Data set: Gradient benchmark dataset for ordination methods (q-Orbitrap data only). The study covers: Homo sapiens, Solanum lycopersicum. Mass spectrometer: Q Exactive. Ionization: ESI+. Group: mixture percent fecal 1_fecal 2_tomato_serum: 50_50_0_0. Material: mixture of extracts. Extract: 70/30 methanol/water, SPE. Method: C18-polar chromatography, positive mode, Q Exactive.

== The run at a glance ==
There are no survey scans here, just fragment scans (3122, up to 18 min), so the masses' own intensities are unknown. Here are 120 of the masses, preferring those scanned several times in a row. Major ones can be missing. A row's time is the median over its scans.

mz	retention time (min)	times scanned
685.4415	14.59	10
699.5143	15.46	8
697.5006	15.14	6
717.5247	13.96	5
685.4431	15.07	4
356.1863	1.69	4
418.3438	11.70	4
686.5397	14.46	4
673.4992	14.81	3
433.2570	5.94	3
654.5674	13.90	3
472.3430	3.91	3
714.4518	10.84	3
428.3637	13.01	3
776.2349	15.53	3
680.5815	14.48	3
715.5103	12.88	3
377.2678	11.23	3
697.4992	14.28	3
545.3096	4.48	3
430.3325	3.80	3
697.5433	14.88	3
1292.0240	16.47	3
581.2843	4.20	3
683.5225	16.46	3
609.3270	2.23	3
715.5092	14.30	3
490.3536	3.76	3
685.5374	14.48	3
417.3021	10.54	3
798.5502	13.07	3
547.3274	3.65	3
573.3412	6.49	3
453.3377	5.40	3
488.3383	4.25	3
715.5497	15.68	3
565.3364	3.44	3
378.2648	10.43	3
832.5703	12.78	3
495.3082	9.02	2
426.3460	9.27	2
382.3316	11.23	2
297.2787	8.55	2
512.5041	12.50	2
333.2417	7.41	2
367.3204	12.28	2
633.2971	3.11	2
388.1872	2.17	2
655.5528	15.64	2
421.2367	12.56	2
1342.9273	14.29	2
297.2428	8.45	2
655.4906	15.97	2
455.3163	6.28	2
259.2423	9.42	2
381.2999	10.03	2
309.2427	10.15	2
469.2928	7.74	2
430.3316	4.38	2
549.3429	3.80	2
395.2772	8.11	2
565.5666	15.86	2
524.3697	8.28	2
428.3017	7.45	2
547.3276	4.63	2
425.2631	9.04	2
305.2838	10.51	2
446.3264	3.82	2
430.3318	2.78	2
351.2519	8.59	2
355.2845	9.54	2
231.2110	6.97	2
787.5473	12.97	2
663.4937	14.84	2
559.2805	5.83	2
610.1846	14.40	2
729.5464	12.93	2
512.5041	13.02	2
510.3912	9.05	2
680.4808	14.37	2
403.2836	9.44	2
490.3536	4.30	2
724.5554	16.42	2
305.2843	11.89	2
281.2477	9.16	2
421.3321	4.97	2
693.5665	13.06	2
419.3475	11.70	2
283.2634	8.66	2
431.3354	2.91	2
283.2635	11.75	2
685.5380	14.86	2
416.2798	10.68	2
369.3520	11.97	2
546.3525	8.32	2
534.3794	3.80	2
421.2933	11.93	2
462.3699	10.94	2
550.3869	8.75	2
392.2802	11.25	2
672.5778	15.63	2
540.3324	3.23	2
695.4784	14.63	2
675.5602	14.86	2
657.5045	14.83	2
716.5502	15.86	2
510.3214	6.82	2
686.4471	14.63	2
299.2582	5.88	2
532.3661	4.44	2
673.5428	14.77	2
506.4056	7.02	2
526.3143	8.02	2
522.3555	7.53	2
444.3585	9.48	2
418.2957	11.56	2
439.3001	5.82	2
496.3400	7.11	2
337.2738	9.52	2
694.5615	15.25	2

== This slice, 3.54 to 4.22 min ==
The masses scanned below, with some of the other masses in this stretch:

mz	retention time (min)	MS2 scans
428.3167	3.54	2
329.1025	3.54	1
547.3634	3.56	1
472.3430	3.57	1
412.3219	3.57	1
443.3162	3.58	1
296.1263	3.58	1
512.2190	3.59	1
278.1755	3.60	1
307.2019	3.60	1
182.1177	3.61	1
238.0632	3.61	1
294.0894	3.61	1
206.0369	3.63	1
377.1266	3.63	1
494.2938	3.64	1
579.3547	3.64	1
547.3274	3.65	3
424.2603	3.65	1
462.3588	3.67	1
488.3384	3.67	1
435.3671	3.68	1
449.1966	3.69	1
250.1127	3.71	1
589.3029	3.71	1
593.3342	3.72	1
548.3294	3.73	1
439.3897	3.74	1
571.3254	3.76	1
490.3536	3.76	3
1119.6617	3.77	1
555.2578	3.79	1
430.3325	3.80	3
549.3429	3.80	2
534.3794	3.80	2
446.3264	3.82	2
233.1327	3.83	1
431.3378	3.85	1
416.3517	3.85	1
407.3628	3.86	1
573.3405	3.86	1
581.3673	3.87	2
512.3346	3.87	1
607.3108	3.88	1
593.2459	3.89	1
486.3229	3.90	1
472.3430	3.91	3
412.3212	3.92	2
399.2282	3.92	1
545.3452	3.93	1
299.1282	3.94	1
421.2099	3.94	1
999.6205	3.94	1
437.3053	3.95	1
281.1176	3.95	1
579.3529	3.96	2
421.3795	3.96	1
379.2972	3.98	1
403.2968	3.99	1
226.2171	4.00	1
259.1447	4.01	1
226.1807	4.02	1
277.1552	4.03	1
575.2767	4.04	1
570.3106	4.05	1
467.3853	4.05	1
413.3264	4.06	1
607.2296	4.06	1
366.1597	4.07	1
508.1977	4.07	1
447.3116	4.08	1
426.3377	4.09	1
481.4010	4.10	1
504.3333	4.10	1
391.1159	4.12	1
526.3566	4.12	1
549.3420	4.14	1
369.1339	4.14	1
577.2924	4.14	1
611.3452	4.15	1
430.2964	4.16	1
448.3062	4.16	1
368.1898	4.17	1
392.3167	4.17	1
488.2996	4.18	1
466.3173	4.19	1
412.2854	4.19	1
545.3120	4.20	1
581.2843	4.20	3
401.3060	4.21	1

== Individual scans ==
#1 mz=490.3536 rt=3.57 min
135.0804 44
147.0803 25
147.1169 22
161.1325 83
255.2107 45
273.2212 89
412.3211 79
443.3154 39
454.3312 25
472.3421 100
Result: Fragments: 472.3421 C29H46NO4+, 273.2212 C19H29O+. Ion formula C29H48NO5+; adduct and structure open. Class: Steroids and steroid derivatives.

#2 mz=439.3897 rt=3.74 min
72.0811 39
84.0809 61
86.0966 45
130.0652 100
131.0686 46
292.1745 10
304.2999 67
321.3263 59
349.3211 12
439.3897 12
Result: Assigned ions: 304.2999 C21H38N+, 130.0652 C9H8N+. Ion C26H51N2O3+, likely [M+H]+ of C26H50N2O3; structure open.

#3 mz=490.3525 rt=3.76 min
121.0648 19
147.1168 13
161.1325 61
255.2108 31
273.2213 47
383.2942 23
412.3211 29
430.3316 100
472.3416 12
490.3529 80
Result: Fragments: 430.3316 C27H44NO3+, 161.1325 C12H17+. Ion formula C29H48NO5+; adduct and structure open. Class: Steroids and steroid derivatives.

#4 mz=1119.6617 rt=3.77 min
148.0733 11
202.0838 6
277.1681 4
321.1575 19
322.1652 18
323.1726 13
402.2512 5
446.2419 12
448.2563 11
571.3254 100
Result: Ion formula C64H88N8NaO8+; adduct and structure open. This ion alone may not settle the call. Much of the strong signal is not assigned to this ion.

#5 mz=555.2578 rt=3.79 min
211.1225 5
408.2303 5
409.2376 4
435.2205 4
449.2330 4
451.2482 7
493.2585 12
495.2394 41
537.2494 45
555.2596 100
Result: No formula scored well. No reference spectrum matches.

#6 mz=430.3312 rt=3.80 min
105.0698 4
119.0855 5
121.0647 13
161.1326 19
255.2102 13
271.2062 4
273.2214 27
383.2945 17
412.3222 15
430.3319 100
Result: Assigned ions: 273.2214 C19H29O+, 161.1326 C12H17+. Ion formula probably C27H44NO3+.

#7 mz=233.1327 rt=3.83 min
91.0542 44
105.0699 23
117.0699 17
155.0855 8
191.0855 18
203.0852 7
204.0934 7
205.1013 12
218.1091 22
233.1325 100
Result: Fragment formulas: 105.0699 C8H9+, 91.0542 C7H7+. Ion formula C18H17+; adduct and structure open.

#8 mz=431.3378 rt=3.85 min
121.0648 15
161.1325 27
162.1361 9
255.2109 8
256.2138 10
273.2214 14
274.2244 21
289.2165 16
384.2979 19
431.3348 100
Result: Low-mass fragments fit 161.1325 C12H17+, 121.0648 C8H9O+. No formula scored well. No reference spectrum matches.

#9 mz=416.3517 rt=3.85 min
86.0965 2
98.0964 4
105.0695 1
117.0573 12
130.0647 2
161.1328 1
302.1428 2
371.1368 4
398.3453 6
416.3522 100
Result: Low-mass fragments fit 161.1328 C12H17+, 130.0647 C9H8N+, 105.0695 C8H9+, 98.0964 C6H12N+, 86.0965 C5H12N+. No formula scored well. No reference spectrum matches.

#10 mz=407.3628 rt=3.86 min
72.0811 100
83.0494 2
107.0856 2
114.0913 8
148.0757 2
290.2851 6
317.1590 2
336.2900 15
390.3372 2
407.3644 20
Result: Ion formula C25H47N2O2+; adduct and structure open.

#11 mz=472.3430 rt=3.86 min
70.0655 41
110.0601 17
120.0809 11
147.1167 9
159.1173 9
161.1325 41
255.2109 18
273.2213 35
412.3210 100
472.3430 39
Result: Fragments: 412.3210 C27H42NO2+, 70.0655 C4H8N+. Ion formula C29H46NO4+; adduct and structure open. Class: Steroids and steroid derivatives.

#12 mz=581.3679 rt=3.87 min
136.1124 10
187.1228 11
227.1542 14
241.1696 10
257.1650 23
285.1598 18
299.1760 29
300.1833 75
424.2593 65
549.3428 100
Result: Losses from the precursor: CH4O to 549.3428. Low-mass fragments fit 136.1124 C9H14N+. No formula scored well. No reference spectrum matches.

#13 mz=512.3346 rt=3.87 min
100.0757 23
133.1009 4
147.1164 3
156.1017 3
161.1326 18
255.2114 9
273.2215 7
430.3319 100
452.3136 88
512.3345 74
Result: Peaks explained: 452.3136 C27H43NNaO3+, 430.3319 C27H44NO3+, 161.1326 C12H17+, 100.0757 C5H10NO+. Ion C29H47NNaO5+, likely [M+Na]+ of C29H47NO5; structure open. Class: Steroids and steroid derivatives.
Candidates for C29H47NO5 [M+Na]+, with the chance of each:
  CC(=O)OC1CC(CO)CNC12OC1CC3C4CCC5CC(O)CCC5(C)C4CCC3(C)C1C2C (in silico) 15%
  CC(=O)OC1CCC2(C)C(CCC3C2CCC2(C)C3CC3OC4(NCC(CO)CC4O)C(C)C32)C1 (in silico) 6%
  other 79%

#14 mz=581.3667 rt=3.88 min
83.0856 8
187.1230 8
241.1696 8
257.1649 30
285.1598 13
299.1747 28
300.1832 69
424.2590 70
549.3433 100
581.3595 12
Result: Low-mass fragments fit 83.0856 C6H11+. No formula scored well. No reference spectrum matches.

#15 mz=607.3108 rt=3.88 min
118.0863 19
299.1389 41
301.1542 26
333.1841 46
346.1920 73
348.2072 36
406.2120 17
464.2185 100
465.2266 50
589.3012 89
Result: Losses from the precursor: H2O to 589.3012. Fragment formulas: 589.3012 C33H41N4O6+, 464.2185 C26H30N3O5+, 346.1920 C22H24N3O+. Ion C33H43N4O7+, likely [M+H]+ of C33H42N4O7; structure open.

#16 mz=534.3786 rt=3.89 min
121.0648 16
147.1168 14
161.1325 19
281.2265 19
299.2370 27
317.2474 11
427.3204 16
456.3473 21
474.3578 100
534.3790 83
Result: Peaks explained: 474.3578 C29H48NO4+, 456.3473 C29H46NO3+, 299.2370 C21H31O+. Formula only (level 4): ion C31H52NO6+; adduct uncertain.

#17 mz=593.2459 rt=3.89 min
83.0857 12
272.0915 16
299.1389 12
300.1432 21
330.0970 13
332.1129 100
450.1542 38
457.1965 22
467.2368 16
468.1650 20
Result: Low-mass fragments fit 83.0857 C6H11+. Tentative formulas, best first: C27H37N4O11+, score 0.27. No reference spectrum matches.

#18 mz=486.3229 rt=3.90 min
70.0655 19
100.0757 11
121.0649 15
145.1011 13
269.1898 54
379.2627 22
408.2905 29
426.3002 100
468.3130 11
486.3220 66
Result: Losses from the precursor: H2O to 468.3130. Tentative formulas, best first: C29H44NO5+, score 0.86. Under C29H44NO5+: assigned ions: 426.3002 C27H40NO3+, 269.1898 C19H25O+. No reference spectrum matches.

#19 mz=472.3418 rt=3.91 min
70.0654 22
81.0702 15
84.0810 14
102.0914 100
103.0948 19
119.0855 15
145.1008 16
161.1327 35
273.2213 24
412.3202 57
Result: Losses from the precursor: C2H4O2 to 412.3202. Fragments: 412.3202 C27H42NO2+, 273.2213 C19H29O+, 161.1327 C12H17+, 145.1008 C11H13+, 102.0914 C5H12NO+, 70.0654 C4H8N+. Ion formula probably C29H46NO4+.

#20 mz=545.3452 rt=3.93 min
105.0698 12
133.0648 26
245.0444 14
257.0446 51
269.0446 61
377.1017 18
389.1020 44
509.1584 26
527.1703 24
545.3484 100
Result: Low-mass fragments fit 105.0698 C8H9+. No formula scored well. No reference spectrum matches.

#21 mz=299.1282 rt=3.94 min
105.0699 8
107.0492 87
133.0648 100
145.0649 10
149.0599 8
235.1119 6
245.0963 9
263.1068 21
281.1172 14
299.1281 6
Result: Neutral losses: H2O (water) to 281.1172, H4O2 (two waters) to 263.1068. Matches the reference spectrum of Enterolactone. Formula C18H18O4, ion [M+H]+, structure O=C1OCC(Cc2cccc(O)c2)C1Cc1cccc(O)c1. No standard was run, so an isomer is possible. (Lignans, neolignans and related compounds > Furanoid lignans)

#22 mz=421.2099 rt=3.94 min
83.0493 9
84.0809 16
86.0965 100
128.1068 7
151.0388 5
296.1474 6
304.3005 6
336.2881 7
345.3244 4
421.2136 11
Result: Ion C23H30N2NaO4+, likely [M+Na]+ of C23H30N2O4; structure open. This ion alone may not settle the call.

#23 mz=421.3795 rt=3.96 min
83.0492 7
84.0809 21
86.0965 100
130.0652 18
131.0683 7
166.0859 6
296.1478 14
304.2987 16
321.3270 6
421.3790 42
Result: Assigned ions: 130.0652 C9H8N+, 86.0965 C5H12N+, 84.0809 C5H10N+, 83.0492 C5H7O+. Ion formula probably C26H49N2O2+.

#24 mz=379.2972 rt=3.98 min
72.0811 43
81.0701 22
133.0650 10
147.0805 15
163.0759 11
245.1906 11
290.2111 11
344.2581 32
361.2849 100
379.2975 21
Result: Peaks explained: 361.2849 C22H37N2O2+, 344.2581 C22H34NO2+, 72.0811 C4H10N+. Ion C22H39N2O3+, likely [M+H]+ of C22H38N2O3; structure open.

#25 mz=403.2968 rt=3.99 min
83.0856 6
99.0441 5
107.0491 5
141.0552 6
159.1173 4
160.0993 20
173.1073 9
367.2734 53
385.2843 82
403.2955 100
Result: Ion formula probably C27H40NaO+. This ion alone may not settle the call.

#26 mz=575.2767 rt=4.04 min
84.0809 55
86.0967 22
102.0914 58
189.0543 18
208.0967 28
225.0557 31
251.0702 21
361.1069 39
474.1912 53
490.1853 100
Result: Low-mass fragments fit 102.0914 C5H12NO+, 86.0967 C5H12N+, 84.0809 C5H10N+. Commonly read as 86.0967 (leucine or isoleucine immonium), 84.0809 (lysine or pipecolate immonium), though other structures fit. Tentative formulas, best first: C33H39N2O7+, score 0.10. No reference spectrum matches.

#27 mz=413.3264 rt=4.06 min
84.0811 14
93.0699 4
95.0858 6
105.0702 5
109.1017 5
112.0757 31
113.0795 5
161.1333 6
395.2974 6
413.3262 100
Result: Low-mass fragments fit 112.0757 C6H10NO+, 109.1017 C8H13+, 105.0702 C8H9+, 95.0858 C7H11+, 84.0811 C5H10N+. Commonly read as 84.0811 (lysine or pipecolate immonium), though other structures fit. No formula scored well. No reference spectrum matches.

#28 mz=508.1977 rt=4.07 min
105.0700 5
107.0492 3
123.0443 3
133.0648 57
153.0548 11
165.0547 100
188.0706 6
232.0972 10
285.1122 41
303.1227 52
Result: Tentative formulas, best first: C28H30NO8+, score 0.85. Under C28H30NO8+: fragment formulas: 303.1227 C17H19O5+, 165.0547 C9H9O3+, 133.0648 C9H9O+. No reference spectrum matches.

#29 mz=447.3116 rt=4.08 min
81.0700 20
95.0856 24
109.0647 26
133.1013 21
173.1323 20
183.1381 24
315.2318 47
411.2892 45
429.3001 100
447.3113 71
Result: Assigned ions: 429.3001 C27H41O4+, 411.2892 C27H39O3+, 315.2318 C21H31O2+. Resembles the [M+H]+ spectrum of Hecogenin (CC1CCC2(OC1)OC1CC3C4CCC5CC(O)CCC5(C)C4CC(=O)C3(C)C1C2C, m/z 431.3156); the precursor differs by +O. So [M+H]+ of C27H42O5. Reads as an extra oxygen (hydroxylated or oxidized form). The formula is firmer than the structure.

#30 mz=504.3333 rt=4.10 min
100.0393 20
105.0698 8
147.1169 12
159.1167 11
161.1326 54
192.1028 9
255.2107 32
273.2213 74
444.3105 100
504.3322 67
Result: Peaks explained: 444.3105 C27H42NO4+, 273.2213 C19H29O+, 161.1326 C12H17+. Ion formula C29H46NO6+; adduct and structure open. Class: Steroids and steroid derivatives.

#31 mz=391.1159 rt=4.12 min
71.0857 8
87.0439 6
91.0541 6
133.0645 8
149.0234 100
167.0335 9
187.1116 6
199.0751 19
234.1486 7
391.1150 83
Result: Assigned product ions: 199.0751 C13H11O2+, 167.0335 C8H7O4+, 149.0234 C8H5O3+. Ion C21H20NaO6+, likely [M+Na]+ of C21H20O6; structure open.
Candidates for C21H20O6 [M+Na]+, with the chance of each:
  curcumin, COc1cc(C=CC(=O)CC(=O)C=Cc2ccc(O)c(OC)c2)ccc1O 15%
  other 85%

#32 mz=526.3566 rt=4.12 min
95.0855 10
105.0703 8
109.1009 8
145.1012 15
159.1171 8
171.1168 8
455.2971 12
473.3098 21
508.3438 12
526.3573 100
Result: Fragments: 473.3098 C29H45O3S+, 455.2971 C29H43O2S+, 145.1012 C11H13+. Ion formula C29H52NO5S+; adduct and structure open. Class: Steroids and steroid derivatives.

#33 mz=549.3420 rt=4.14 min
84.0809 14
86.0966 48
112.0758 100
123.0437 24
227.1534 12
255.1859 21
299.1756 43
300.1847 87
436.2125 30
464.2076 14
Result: Low-mass fragments fit 123.0437 C7H7O2+, 112.0758 C6H10NO+, 86.0966 C5H12N+, 84.0809 C5H10N+. Commonly read as 86.0966 (leucine or isoleucine immonium), though other structures fit. No formula scored well. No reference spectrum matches.

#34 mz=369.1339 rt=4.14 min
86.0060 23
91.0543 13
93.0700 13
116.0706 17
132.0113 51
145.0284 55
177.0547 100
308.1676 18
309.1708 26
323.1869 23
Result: Comes out with scan 31, and together they fit one molecule, C21H20O6, as [M+Na]+ there and [M+H]+ here. The ion is then C21H21O6+.

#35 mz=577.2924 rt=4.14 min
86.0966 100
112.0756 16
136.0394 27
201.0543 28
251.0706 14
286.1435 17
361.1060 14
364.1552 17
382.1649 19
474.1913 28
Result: Fragment formulas: 474.1913 C28H28NO6+, 201.0543 C12H9O3+, 136.0394 C7H6NO2+, 86.0966 C5H12N+. Ion C33H41N2O7+, likely [M+H]+ of C33H40N2O7; structure open.

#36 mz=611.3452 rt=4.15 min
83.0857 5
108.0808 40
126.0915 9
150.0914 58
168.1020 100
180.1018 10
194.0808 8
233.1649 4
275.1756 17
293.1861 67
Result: Peaks explained: 293.1861 C16H25N2O3+, 275.1756 C16H23N2O2+, 180.1018 C10H14NO2+, 168.1020 C9H14NO2+, 150.0914 C9H12NO+, 108.0808 C7H10N+. Ion formula probably C33H47N4O7+. Class: Tetrapyrroles and derivatives.

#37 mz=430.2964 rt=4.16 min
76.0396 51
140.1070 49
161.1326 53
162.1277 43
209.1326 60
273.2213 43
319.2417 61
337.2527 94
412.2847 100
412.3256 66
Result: Fragments: 412.2847 C26H38NO3+, 337.2527 C24H33O+, 319.2417 C24H31+, 209.1326 C16H17+. Ion formula C26H40NO4+; adduct and structure open. Class: Steroids and steroid derivatives.

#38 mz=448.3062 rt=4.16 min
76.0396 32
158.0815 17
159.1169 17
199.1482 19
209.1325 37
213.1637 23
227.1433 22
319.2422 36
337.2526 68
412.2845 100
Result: The precursor loses H4O2 (two waters) to 412.2845. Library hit: glycocholic acid; C26H43NO6; [M+H-H2O]+; CC(CCC(=O)NCC(=O)O)C1CCC2C3C(O)CC4CC(O)CCC4(C)C3CC(O)C12C. No standard was run, so an isomer is possible. Belongs to Lipids and lipid-like molecules > Steroids and steroid derivatives.

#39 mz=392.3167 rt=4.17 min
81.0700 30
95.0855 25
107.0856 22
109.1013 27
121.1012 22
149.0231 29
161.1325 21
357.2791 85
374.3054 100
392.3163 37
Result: Losses from the precursor: H2O to 374.3054, H2O + NH3 to 357.2791. Fragment formulas: 374.3054 C24H40NO2+, 357.2791 C24H37O2+, 81.0700 C6H9+. Tentatively CC(CCC(=O)O)C1CCC2C3C(O)CC4CC(N)CCC4(C)C3CCC12C or a related isomer (C24H41NO3, [M+H]+). Class: Steroids and steroid derivatives.
Candidates for C24H41NO3 [M+H]+, with the chance of each:
  CC(CCC(=O)O)C1CCC2C3C(O)CC4CC(N)CCC4(C)C3CCC12C 6%
  CC(CCC(=O)O)C1CCC2C3CCC4CC(N)CCC4(C)C3CC(O)C12C 6%
  other 88%

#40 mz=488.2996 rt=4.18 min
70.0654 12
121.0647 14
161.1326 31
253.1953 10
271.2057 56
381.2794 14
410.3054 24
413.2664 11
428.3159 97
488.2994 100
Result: Losses from the precursor: C2H5NO2 to 413.2664. Ion formula C26H43NNaO6+; adduct and structure open. This ion alone may not settle the call.

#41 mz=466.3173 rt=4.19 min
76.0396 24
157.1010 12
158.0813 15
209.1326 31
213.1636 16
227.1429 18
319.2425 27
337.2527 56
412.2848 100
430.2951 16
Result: Comes out with scan 38, and together they fit one molecule, C26H43NO6, as [M+H-H2O]+ there and [M+H]+ here. Fragment formulas: 412.2848 C26H38NO3+, 337.2527 C24H33O+, 209.1326 C16H17+. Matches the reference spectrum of glycocholic acid. Formula C26H43NO6, ion [M+H]+, structure C1(C(C)CCC(=O)NCC(=O)O)CCC2C3C(O)CC4CC(O)CCC4(C)C3CC(O)C12C. Belongs to Lipids and lipid-like molecules / Steroids and steroid derivatives.

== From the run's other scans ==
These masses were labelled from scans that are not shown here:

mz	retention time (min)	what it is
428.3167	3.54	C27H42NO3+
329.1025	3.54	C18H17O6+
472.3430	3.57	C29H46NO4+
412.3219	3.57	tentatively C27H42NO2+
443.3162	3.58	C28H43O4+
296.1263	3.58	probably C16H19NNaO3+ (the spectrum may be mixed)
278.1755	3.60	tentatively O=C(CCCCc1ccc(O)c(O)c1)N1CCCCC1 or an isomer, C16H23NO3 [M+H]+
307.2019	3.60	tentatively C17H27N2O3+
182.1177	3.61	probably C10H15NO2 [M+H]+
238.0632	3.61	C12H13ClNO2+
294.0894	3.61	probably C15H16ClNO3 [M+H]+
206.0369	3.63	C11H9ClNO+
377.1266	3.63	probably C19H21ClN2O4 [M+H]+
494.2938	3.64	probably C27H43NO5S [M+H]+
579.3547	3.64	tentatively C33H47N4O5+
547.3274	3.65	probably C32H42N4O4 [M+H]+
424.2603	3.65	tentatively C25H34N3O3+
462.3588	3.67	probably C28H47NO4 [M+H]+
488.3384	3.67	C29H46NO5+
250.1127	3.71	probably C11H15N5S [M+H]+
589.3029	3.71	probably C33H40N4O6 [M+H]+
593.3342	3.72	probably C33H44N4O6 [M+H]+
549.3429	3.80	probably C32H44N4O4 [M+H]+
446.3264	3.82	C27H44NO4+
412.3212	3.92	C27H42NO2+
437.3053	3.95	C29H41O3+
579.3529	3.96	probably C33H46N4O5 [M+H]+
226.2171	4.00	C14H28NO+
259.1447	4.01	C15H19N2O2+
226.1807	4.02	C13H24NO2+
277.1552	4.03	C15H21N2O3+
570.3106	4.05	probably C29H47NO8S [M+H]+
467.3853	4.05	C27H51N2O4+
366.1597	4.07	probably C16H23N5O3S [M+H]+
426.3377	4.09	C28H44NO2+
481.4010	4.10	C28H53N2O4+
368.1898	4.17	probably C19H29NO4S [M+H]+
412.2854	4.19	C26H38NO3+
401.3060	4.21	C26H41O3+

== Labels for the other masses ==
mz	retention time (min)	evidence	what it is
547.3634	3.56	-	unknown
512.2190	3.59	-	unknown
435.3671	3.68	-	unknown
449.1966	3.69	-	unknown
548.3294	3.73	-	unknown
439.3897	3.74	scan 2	probably C26H50N2O3 [M+H]+
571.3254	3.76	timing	probably [M+Na]+ of the molecule that gives 549.3429 (C32H44N4O4)
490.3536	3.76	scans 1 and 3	C29H48NO5+
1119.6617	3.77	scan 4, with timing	probably [2M+Na]+ of the molecule that gives 549.3429 (C32H44N4O4)
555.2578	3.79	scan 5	unknown
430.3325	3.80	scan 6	tentatively C27H44NO3+
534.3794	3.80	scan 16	C31H52NO6+
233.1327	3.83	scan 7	C18H17+
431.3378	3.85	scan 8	unknown
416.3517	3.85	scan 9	unknown
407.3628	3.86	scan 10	C25H47N2O2+
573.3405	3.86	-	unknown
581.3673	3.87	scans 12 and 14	unknown
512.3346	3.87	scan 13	probably C29H47NO5 [M+Na]+
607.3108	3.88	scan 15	probably C33H42N4O7 [M+H]+
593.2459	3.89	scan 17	unknown
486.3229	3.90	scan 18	unknown
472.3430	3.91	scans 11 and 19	C29H46NO4+
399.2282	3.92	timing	probably [M+H]+ of the molecule that gives 421.2099 (C23H30N2O4)
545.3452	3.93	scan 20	unknown
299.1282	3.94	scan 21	putatively Enterolactone, C18H18O4 [M+H]+
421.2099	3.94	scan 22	probably C23H30N2O4 [M+Na]+
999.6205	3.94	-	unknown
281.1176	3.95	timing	probably [M+H-H2O]+ of the molecule that gives 299.1282 (putatively Enterolactone)
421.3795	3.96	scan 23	tentatively C26H49N2O2+
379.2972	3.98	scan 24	probably C22H38N2O3 [M+H]+
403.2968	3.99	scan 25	tentatively C27H40NaO+
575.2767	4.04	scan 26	unknown
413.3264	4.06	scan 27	unknown
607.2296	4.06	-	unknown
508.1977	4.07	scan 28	unknown
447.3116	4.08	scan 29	probably C27H42O5 [M+H]+
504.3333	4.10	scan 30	C29H46NO6+
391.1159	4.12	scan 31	probably C21H20O6 [M+Na]+
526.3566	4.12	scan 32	C29H52NO5S+
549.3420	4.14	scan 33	unknown
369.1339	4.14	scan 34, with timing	probably [M+H]+ of the molecule that gives 391.1159 (C21H20O6)
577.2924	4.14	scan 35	probably C33H40N2O7 [M+H]+
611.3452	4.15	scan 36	tentatively C33H47N4O7+
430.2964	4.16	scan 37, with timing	probably [M+H-2H2O]+ of the molecule that gives 466.3173 (putatively glycocholic acid)
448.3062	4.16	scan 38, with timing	probably [M+H-H2O]+ of the molecule that gives 466.3173 (putatively glycocholic acid)
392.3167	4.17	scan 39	tentatively CC(CCC(=O)O)C1CCC2C3C(O)CC4CC(N)CCC4(C)C3CCC12C or an isomer, C24H41NO3 [M+H]+
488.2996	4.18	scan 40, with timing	probably [M+Na]+ of the molecule that gives 466.3173 (putatively glycocholic acid)
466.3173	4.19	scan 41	putatively glycocholic acid, C26H43NO6 [M+H]+
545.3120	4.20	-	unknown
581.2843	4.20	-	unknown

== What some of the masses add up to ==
- At 3.80 min, 3 masses probably come from one molecule, C32H44N4O4: 549.3429 [M+H]+, 571.3254 [M+Na]+ and 1119.6617 [2M+Na]+.
- At 3.94 min, 2 masses probably come from one molecule, putatively Enterolactone (C18H18O4): 299.1282 [M+H]+ and 281.1176 [M+H-H2O]+.
- At 3.94 min, 2 masses probably come from one molecule, C23H30N2O4: 421.2099 [M+Na]+ and 399.2282 [M+H]+.
- At 4.12 min, 2 masses probably come from one molecule, C21H20O6: 391.1159 [M+Na]+ and 369.1339 [M+H]+.
- At 4.19 min, 4 masses probably come from one molecule, putatively glycocholic acid (C26H43NO6): 466.3173 [M+H]+, 488.2996 [M+Na]+, 448.3062 [M+H-H2O]+ and 430.2964 [M+H-2H2O]+.